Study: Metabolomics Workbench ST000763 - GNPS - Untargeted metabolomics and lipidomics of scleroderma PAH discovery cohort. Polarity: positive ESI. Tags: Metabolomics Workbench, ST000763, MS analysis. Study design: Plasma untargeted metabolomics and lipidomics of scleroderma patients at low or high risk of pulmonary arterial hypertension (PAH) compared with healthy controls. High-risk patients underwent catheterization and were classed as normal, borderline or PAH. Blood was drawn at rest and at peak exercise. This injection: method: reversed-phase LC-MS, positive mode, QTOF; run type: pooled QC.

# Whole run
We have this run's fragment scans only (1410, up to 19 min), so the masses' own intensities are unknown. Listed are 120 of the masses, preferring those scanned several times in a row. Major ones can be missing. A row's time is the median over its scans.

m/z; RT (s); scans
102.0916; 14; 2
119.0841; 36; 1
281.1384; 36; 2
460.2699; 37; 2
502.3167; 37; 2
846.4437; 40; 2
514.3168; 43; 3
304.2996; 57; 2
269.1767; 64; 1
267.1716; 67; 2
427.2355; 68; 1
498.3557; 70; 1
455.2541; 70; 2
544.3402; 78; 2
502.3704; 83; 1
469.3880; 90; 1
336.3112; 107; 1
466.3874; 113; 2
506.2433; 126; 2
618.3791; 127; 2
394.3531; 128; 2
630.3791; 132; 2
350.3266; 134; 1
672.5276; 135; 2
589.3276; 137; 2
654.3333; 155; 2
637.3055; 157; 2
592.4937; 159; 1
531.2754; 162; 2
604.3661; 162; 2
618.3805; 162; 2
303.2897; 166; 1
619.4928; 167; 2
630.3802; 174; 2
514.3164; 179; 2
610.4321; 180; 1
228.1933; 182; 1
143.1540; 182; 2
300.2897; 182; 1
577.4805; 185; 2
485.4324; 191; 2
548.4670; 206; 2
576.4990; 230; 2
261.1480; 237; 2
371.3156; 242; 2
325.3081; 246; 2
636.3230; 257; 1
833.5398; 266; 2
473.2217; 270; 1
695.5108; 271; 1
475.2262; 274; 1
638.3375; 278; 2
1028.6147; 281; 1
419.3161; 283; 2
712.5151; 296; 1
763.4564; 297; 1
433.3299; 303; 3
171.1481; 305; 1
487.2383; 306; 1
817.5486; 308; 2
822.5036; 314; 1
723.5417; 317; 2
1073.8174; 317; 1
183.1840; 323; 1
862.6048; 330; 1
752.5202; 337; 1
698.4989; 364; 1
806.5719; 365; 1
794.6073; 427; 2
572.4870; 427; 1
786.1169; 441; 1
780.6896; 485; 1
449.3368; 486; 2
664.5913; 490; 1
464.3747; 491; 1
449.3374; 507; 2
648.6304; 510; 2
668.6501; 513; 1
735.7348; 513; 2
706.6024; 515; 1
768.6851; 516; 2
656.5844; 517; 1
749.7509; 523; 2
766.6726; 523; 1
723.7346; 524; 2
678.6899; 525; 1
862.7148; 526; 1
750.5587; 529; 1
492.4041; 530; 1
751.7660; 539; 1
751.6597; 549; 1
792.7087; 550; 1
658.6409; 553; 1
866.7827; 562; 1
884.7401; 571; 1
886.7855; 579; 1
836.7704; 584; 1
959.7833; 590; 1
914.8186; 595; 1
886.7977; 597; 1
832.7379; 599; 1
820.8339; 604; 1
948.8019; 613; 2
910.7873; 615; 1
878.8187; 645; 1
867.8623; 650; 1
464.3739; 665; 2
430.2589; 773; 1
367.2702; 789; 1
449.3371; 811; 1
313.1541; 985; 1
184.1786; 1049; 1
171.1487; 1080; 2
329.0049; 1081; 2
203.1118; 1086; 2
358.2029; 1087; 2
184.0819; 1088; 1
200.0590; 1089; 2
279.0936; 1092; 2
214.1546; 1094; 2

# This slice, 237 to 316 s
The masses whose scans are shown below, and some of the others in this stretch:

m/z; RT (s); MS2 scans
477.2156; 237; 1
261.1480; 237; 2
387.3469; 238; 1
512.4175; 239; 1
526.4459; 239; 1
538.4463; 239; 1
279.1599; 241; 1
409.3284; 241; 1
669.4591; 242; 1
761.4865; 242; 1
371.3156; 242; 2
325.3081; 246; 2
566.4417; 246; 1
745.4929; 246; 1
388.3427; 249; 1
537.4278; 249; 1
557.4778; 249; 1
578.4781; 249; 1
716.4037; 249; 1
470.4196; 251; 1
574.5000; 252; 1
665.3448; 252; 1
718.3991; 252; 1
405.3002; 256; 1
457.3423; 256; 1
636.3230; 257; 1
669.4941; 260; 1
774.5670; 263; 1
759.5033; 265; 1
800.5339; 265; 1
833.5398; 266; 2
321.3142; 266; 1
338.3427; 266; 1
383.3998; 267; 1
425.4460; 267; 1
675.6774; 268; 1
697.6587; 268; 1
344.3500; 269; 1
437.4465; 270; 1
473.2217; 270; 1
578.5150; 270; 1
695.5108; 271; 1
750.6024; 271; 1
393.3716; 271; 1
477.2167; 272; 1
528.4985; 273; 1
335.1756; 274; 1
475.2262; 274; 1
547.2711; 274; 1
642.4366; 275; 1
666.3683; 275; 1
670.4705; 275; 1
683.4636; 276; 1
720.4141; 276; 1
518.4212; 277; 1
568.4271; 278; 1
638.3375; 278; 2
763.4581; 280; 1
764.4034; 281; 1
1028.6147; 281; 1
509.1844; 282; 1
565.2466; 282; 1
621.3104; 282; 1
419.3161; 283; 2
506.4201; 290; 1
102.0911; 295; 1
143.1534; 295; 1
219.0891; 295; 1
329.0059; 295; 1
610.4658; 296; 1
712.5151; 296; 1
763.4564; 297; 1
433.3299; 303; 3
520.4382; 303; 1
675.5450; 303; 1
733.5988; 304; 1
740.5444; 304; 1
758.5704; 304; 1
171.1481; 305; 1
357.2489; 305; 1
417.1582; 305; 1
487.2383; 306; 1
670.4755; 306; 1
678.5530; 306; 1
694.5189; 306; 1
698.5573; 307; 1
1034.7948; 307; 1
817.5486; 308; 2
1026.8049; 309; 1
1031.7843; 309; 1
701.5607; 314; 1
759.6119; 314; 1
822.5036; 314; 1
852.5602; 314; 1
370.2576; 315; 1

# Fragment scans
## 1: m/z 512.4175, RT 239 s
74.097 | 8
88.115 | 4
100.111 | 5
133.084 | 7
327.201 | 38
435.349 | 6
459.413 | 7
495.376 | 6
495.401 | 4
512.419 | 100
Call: Ion C26H58NO8+, likely [M+NH4]+ of C26H54O8; structure open. A better scan would help confirm this.
Peak formulas, by exact mass:
327.201 C14H31O8+
512.419 C26H58NO8+ (precursor)
Candidates for C26H54O8 [M+NH4]+, with the chance of each:
Dodecylheptaglycol, CCCCCCCCCCCCOCCOCCOCCOCCOCCOCCOCCO 28%
none of these 72%

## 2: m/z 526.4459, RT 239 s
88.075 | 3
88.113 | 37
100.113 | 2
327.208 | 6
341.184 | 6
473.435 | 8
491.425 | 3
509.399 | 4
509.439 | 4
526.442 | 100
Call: Small ions: 100.113 C6H14N+, 88.113 C5H14N+, 88.075 C4H10NO+. No confident formula. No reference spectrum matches.

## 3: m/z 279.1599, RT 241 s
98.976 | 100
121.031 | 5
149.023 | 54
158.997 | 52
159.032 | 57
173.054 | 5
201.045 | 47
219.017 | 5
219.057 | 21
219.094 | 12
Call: Best ion formula, uncertain: C16H23O4+. Possibly formed in the source. Some main peaks are unassigned, so the spectrum may be mixed.

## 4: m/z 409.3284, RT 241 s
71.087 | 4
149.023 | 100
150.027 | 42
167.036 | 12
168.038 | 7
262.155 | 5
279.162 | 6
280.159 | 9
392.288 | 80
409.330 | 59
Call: Best ion formula, uncertain: C23H46NaO4+. This ion alone may not settle the call.

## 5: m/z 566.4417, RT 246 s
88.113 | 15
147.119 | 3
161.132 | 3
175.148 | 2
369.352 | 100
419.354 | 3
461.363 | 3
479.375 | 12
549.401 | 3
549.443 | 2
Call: [M+NH4]+ of C33H56O6; a weak lead is cholesteryl galactoside, CC(C)CCCC(C)C1CCC2C3CC=C4CC(OC5OC(CO)C(O)C(O)C5O)CCC4(C)C3CCC12C or something close to it. Likely class: Steroids and steroid derivatives.
Peak formulas, by exact mass:
369.352 C27H45+
479.375 C29H51O5+ (C4H9NO lost)

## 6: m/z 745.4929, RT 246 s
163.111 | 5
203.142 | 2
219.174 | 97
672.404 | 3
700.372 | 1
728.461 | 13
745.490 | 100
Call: [M+NH4]+ of C44H61N3O6; best candidate, uncertain: CC(C)(C)c1cc(Cn2c(=O)n(Cc3cc(C(C)(C)C)c(O)c(C(C)(C)C)c3)c(=O)n(Cc3cc(C(C)(C)C)c(O)c(C(C)(C)C)c3)c2=O)ccc1O. Likely class: Benzene and substituted derivatives.
Peak formulas, by exact mass:
163.111 C11H15O+
219.174 C15H23O+
728.461 C44H62N3O6+ (NH3 lost)
745.490 C44H65N4O6+ (precursor)
Candidates for C44H61N3O6 [M+NH4]+, with the chance of each:
CC(C)(C)c1cc(Cn2c(=O)n(Cc3cc(C(C)(C)C)c(O)c(C(C)(C)C)c3)c(=O)n(Cc3cc(C(C)(C)C)c(O)c(C(C)(C)C)c3)c2=O)ccc1O 67%
none of these 33%

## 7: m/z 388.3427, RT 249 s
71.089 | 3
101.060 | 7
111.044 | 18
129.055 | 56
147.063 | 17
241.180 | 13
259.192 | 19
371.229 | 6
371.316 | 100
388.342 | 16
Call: [M+NH4]+ of C22H42O4, probably Di(2-ethylhexyl) adipate, CCCCC(CC)COC(=O)CCCCC(=O)OCC(CC)CCCC. Likely class: Fatty Acyls.
Peak formulas, by exact mass:
101.060 C5H9O2+
111.044 C6H7O2+
129.055 C6H9O3+
259.192 C14H27O4+ (*OC(=O)CCCCC(=O)OCC(CC)CCCC)
371.316 C22H43O4+ (NH3 lost)
388.342 C22H46NO4+ (precursor)
Candidates for C22H42O4 [M+NH4]+, with the chance of each:
Di(2-ethylhexyl) adipate, CCCCC(CC)COC(=O)CCCCC(=O)OCC(CC)CCCC 85%
Dioctyl adipate, CCCCCCCCOC(=O)CCCCC(=O)OCCCCCCCC 7%
none of these 8%

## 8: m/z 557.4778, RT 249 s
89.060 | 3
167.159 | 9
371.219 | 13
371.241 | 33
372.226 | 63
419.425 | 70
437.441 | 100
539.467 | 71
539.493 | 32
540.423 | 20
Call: Best ion formula, uncertain: C33H65O6+. This ion alone may not settle the call.

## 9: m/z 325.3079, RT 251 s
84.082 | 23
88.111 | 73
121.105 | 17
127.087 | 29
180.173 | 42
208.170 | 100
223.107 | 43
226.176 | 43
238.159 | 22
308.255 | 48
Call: Small ions: 88.111 C5H14N+. No confident formula. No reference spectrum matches.

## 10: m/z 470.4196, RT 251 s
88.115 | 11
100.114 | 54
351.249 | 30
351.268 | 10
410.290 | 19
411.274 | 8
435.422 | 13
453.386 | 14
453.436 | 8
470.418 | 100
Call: The ion is C28H56NO4+. A better scan would help confirm this.

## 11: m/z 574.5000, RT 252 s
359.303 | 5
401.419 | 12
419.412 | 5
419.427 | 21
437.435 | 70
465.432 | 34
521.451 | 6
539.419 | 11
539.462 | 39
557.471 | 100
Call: Neutral losses: NH3 to 557.471, H2O + NH3 to 539.462. No confident formula. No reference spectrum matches.

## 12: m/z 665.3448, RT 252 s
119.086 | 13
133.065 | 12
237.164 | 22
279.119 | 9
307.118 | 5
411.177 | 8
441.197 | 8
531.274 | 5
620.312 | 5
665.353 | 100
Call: Small ions: 119.086 C9H11+. No confident formula. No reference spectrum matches.

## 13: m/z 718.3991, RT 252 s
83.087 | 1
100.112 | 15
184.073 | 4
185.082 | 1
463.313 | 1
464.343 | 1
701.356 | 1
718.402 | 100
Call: Small ions: 100.112 C6H14N+, 83.087 C6H11+. No confident formula. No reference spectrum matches.

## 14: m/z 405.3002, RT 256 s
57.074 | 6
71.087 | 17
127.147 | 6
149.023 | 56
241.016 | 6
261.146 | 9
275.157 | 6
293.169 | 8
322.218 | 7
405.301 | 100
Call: The ion is C25H41O4+. A better scan would help confirm this.

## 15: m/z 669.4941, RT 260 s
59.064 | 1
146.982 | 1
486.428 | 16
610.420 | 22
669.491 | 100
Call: A weak lead: SM 30:1;O2, C35H71N2O6P, [M+Na]+.
Peak formulas, by exact mass:
610.420 C32H62NNaO6P+ (C3H9N lost)
669.491 C35H71N2NaO6P+ (precursor)

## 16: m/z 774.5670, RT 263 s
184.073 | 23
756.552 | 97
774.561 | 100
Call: Probably PC 34:2;O, C42H80NO9P, as [M+H]+.
Peak formulas, by exact mass:
184.073 C5H15NO4P+
756.552 C42H79NO8P+ (H2O lost)
774.561 C42H81NO9P+ (precursor)

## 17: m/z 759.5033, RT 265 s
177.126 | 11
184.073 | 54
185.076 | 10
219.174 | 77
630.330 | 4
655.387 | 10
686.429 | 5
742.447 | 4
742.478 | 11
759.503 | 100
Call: Neutral losses: NH3 to 742.478. No confident formula. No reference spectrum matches.

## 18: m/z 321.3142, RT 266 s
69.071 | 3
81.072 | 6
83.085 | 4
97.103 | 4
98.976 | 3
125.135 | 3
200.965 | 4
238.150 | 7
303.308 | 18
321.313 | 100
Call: Best ion formula, uncertain: C22H41O+.

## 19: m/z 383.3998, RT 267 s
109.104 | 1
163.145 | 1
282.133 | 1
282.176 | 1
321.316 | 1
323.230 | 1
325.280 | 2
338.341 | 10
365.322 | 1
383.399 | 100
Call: Best ion formula, uncertain: C24H51N2O+.
Peak formulas, by exact mass:
338.341 C22H44NO+ (C2H7N lost)
383.399 C24H51N2O+ (precursor)
Candidates for C24H50N2O [M+H]+, with the chance of each:
N-[3-(dimethylamino)propyl]nonadecanamide, CCCCCCCCCCCCCCCCCCC(=O)NCCCN(C)C 13%
N-[2-(dimethylamino)ethyl]icosanamide, CCCCCCCCCCCCCCCCCCCC(=O)NCCN(C)C 7%
CC(C)CCCC(C)CCCC(C)CCCC(C)CC(=O)NCCN(C)C 4%
none of these 76%

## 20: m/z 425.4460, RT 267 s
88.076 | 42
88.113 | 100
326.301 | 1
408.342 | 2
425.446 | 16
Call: Best ion formula, uncertain: C27H57N2O+. A better scan would help confirm this.
Peak formulas, by exact mass:
88.076 C4H10NO+
88.113 C5H14N+
425.446 C27H57N2O+ (precursor)

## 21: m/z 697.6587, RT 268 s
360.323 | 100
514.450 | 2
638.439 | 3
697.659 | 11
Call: Best ion formula, uncertain: C44H86N2NaO2+.
Peak formulas, by exact mass:
360.323 C22H43NNaO+
697.659 C44H86N2NaO2+ (precursor)

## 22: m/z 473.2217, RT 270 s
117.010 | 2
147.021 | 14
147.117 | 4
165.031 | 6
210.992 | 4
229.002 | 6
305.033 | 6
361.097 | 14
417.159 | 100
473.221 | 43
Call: Neutral losses: C4H8 to 417.159. Formula candidates: C23H39O6P2+, score 0.22. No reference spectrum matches.

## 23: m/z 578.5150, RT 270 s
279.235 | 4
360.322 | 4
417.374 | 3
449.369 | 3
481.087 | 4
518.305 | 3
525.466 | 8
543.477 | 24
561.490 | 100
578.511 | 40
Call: Ion C36H68NO4+, likely [M+NH4]+ of C36H64O4; structure open. Likely class: Fatty Acyls.
Peak formulas, by exact mass:
525.466 C36H61O2+ (2 H2O + NH3 lost)
543.477 C36H63O3+ (H2O + NH3 lost)
561.490 C36H65O4+ (NH3 lost)
578.511 C36H68NO4+ (precursor)

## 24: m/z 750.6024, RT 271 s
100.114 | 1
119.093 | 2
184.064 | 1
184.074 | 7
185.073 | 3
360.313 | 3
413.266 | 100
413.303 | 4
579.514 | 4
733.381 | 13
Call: Formula candidates: C41H85NO8P+, score 0.56. Top candidate: [M+H]+ of C41H84NO8P. Assuming C41H85NO8P+: assigned product ions: 413.303 C20H46O6P+, 413.266 C19H42O7P+, 184.074 C5H15NO4P+. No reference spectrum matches.

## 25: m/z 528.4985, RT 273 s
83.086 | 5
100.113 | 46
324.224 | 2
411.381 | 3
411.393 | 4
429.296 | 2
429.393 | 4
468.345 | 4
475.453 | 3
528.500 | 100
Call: Formula candidates: C32H66NO4+, score 0.81. Assuming C32H66NO4+: assigned ions: 475.453 C32H59O2+, 429.393 C26H53O4+, 411.381 C26H51O3+, 83.086 C6H11+. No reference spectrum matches.

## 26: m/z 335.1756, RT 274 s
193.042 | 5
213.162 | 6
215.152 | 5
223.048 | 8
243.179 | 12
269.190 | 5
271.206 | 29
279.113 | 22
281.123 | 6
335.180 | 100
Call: Best ion formula, uncertain: C19H28O3P+. Possibly formed in the source.

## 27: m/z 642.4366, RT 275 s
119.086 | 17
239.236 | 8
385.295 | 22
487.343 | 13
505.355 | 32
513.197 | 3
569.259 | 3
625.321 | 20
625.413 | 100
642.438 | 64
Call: Neutral losses: NH3 to 625.413. Formula candidates: C38H60NO7+, score 0.77. Top candidate: [M+NH4]+ of C38H56O7. Assuming C38H60NO7+: fragment formulas: 625.413 C38H57O7+, 505.355 C30H49O6+, 487.343 C30H47O5+, 385.295 C22H41O5+, 239.236 C16H31O+, 119.086 C9H11+. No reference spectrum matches.

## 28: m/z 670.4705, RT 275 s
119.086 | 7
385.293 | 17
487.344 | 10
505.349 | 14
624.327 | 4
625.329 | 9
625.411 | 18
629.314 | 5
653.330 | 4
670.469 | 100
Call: Neutral losses: C2H7N to 625.411. Small ions: 119.086 C9H11+. No confident formula. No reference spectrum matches.

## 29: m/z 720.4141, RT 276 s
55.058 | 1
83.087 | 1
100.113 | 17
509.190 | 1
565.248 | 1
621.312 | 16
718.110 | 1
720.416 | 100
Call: Small ions: 100.113 C6H14N+. Formula candidates: C35H62NO14+, score 0.08. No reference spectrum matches.

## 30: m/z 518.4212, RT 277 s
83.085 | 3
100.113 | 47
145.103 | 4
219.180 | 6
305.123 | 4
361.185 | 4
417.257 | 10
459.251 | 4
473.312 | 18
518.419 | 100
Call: Small ions: 100.113 C6H14N+, 83.085 C6H11+. No confident formula. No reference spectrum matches.

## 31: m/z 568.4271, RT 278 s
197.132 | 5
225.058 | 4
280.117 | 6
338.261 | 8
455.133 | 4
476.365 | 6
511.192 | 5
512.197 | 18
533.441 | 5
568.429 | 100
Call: No confident formula. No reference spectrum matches.

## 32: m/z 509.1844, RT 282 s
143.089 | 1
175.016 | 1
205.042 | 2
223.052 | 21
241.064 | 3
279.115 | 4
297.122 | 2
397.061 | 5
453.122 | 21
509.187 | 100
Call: Likely metal adduct ion.

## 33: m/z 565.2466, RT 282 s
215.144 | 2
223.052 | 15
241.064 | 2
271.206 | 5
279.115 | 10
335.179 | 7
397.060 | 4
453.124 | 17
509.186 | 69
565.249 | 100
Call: Best ion formula, uncertain: C29H43O7P2+.
Peak formulas, by exact mass:
223.052 C11H12O3P+
271.206 C19H27O+
279.115 C15H20O3P+
397.060 C17H19O7P2+
453.124 C21H27O7P2+
509.186 C25H35O7P2+ (C4H8 lost)
565.249 C29H43O7P2+ (precursor)

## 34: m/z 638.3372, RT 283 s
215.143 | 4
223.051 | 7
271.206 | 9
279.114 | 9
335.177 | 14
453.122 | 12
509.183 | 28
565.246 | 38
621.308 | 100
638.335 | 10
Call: Best ion formula, uncertain: C33H54NO7P2+.
Peak formulas, by exact mass:
215.143 C15H19O+
271.206 C19H27O+
453.122 C21H27O7P2+
509.183 C25H35O7P2+
565.246 C29H43O7P2+ (C4H11N lost)
621.308 C33H51O7P2+ (NH3 lost)
638.335 C33H54NO7P2+ (precursor)
Candidates for C33H50O7P2 [M+NH4]+, with the chance of each:
CC(C)(C)c1ccc(OP2OCC3(CO2)COP(=O)(Oc2ccc(C(C)(C)C)cc2C(C)(C)C)OC3)c(C(C)(C)C)c1 39%
none of these 61%

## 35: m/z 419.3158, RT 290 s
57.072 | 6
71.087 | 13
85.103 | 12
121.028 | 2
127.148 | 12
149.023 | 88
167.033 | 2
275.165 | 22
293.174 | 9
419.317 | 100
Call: Likely Diisononyl phthalate, CC(C)CCCCCCOC(=O)c1ccccc1C(=O)OCCCCCCC(C)C or a close isomer (C26H42O4, [M+H]+). Likely class: Benzene and substituted derivatives.
Peak formulas, by exact mass:
127.148 C9H19+
149.023 C8H5O3+
275.165 C17H23O3+
293.174 C17H25O4+
419.317 C26H43O4+ (precursor)

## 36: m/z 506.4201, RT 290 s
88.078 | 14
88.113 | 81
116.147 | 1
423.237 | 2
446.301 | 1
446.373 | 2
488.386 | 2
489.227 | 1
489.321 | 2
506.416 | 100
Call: Small ions: 88.113 C5H14N+. Formula candidates: C31H56NO4+, score 0.38. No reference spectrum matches.

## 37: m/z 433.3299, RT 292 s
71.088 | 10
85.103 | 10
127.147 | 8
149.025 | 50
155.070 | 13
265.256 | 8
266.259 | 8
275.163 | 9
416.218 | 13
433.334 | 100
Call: Ion C27H45O4+, likely [M+H]+ of C27H44O4; structure open.

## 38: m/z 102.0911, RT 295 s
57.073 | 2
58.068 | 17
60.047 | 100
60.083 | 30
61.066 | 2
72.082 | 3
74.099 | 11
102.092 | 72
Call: Best ion formula, uncertain: C5H12NO+.

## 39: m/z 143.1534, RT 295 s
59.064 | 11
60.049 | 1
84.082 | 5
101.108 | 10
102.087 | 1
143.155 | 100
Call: Ion C8H19N2+, likely [M+H]+ of C8H18N2; structure open.

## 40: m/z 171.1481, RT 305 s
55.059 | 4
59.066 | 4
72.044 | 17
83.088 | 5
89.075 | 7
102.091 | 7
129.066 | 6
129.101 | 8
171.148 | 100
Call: Neutral losses: C3H6 to 129.101. Small ions: 72.044 C3H6NO+. No confident formula. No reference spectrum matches.

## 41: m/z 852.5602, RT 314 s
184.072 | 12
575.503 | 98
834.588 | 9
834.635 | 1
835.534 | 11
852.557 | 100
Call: Lipid: PI 34:2 (C43H79O13P, [M+NH4]+).
Peak formulas, by exact mass:
575.503 C37H67O4+
835.534 C43H80O13P+ (NH3 lost)
852.557 C43H83NO13P+ (precursor)

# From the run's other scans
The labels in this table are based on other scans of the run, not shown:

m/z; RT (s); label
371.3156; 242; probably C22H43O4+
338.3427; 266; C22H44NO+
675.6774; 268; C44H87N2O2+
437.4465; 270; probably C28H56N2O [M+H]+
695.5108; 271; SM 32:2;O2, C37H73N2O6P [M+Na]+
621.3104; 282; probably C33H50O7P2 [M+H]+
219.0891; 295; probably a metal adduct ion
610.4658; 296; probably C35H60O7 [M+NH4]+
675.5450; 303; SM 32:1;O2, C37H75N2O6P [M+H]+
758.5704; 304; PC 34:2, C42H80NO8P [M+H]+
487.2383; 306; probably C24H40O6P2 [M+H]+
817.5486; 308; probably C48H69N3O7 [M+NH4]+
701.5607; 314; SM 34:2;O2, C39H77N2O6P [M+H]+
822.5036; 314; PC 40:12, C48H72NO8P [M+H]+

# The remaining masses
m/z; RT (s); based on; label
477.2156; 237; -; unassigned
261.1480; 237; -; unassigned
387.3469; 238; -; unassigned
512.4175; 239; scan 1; probably C26H54O8 [M+NH4]+
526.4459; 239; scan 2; unassigned
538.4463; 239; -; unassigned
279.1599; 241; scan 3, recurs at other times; tentatively C16H23O4+ (the spectrum may be mixed) (perhaps background, or a peak's tail)
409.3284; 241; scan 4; tentatively C23H46NaO4+
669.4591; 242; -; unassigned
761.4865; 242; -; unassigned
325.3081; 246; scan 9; unassigned
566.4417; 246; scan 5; tentatively cholesteryl galactoside or an isomer, C33H56O6 [M+NH4]+
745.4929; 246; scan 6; tentatively CC(C)(C)c1cc(Cn2c(=O)n(Cc3cc(C(C)(C)C)c(O)c(C(C)(C)C)c3)c(=O)n(Cc3cc(C(C)(C)C)c(O)c(C(C)(C)C)c3)c2=O)ccc1O, C44H61N3O6 [M+NH4]+, usually a lab contaminant
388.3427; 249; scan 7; likely Di(2-ethylhexyl) adipate, C22H42O4 [M+NH4]+, usually a lab contaminant
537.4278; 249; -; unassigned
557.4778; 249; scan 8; tentatively C33H65O6+
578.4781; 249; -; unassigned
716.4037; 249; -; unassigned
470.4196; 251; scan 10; probably C28H56NO4+
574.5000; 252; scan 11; unassigned
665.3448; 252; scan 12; unassigned
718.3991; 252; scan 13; unassigned
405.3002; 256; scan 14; probably C25H41O4+
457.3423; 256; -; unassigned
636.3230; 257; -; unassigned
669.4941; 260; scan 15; tentatively SM 30:1;O2, C35H71N2O6P [M+Na]+
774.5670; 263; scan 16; likely PC 34:2;O, C42H80NO9P [M+H]+
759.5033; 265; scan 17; unassigned
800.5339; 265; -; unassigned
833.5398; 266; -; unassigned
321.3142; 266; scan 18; tentatively C22H41O+
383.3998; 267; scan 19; tentatively C24H51N2O+
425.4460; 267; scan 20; tentatively C27H57N2O+
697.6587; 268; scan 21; tentatively C44H86N2NaO2+
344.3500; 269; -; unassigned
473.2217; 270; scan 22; unassigned
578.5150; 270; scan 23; probably C36H64O4 [M+NH4]+
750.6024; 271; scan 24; unassigned
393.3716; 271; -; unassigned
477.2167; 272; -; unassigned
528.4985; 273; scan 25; unassigned
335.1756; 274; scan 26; tentatively C19H28O3P+
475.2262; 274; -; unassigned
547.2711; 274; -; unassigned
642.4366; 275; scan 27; unassigned
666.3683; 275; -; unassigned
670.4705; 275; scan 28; unassigned
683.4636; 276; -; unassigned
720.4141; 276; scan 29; unassigned
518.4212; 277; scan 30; unassigned
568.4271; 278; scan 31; unassigned
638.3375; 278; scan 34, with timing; probably [M+NH4]+ of the molecule that gives 621.3104 (C33H50O7P2)
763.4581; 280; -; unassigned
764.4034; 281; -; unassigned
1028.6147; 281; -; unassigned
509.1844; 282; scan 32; probably a metal adduct ion
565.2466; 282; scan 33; tentatively C29H43O7P2+
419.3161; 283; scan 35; likely Diisononyl phthalate or an isomer, C26H42O4 [M+H]+, usually a lab contaminant
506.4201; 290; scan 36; unassigned
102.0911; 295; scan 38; tentatively C5H12NO+
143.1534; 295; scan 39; probably C8H18N2 [M+H]+
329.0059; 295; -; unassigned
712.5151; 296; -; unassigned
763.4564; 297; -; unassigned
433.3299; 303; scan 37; probably C27H44O4 [M+H]+
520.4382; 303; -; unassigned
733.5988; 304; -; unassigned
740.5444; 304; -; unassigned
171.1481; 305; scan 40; unassigned
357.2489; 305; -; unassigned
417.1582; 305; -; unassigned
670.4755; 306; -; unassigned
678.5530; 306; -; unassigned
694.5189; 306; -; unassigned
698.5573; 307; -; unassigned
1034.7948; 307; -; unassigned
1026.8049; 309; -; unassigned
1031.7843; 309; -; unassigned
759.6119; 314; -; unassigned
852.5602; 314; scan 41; PI 34:2, C43H79O13P [M+NH4]+
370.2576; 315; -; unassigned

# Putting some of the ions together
- At 282 s, 2 masses probably come from one molecule, C33H50O7P2: 621.3104 [M+H]+ and 638.3375 [M+NH4]+.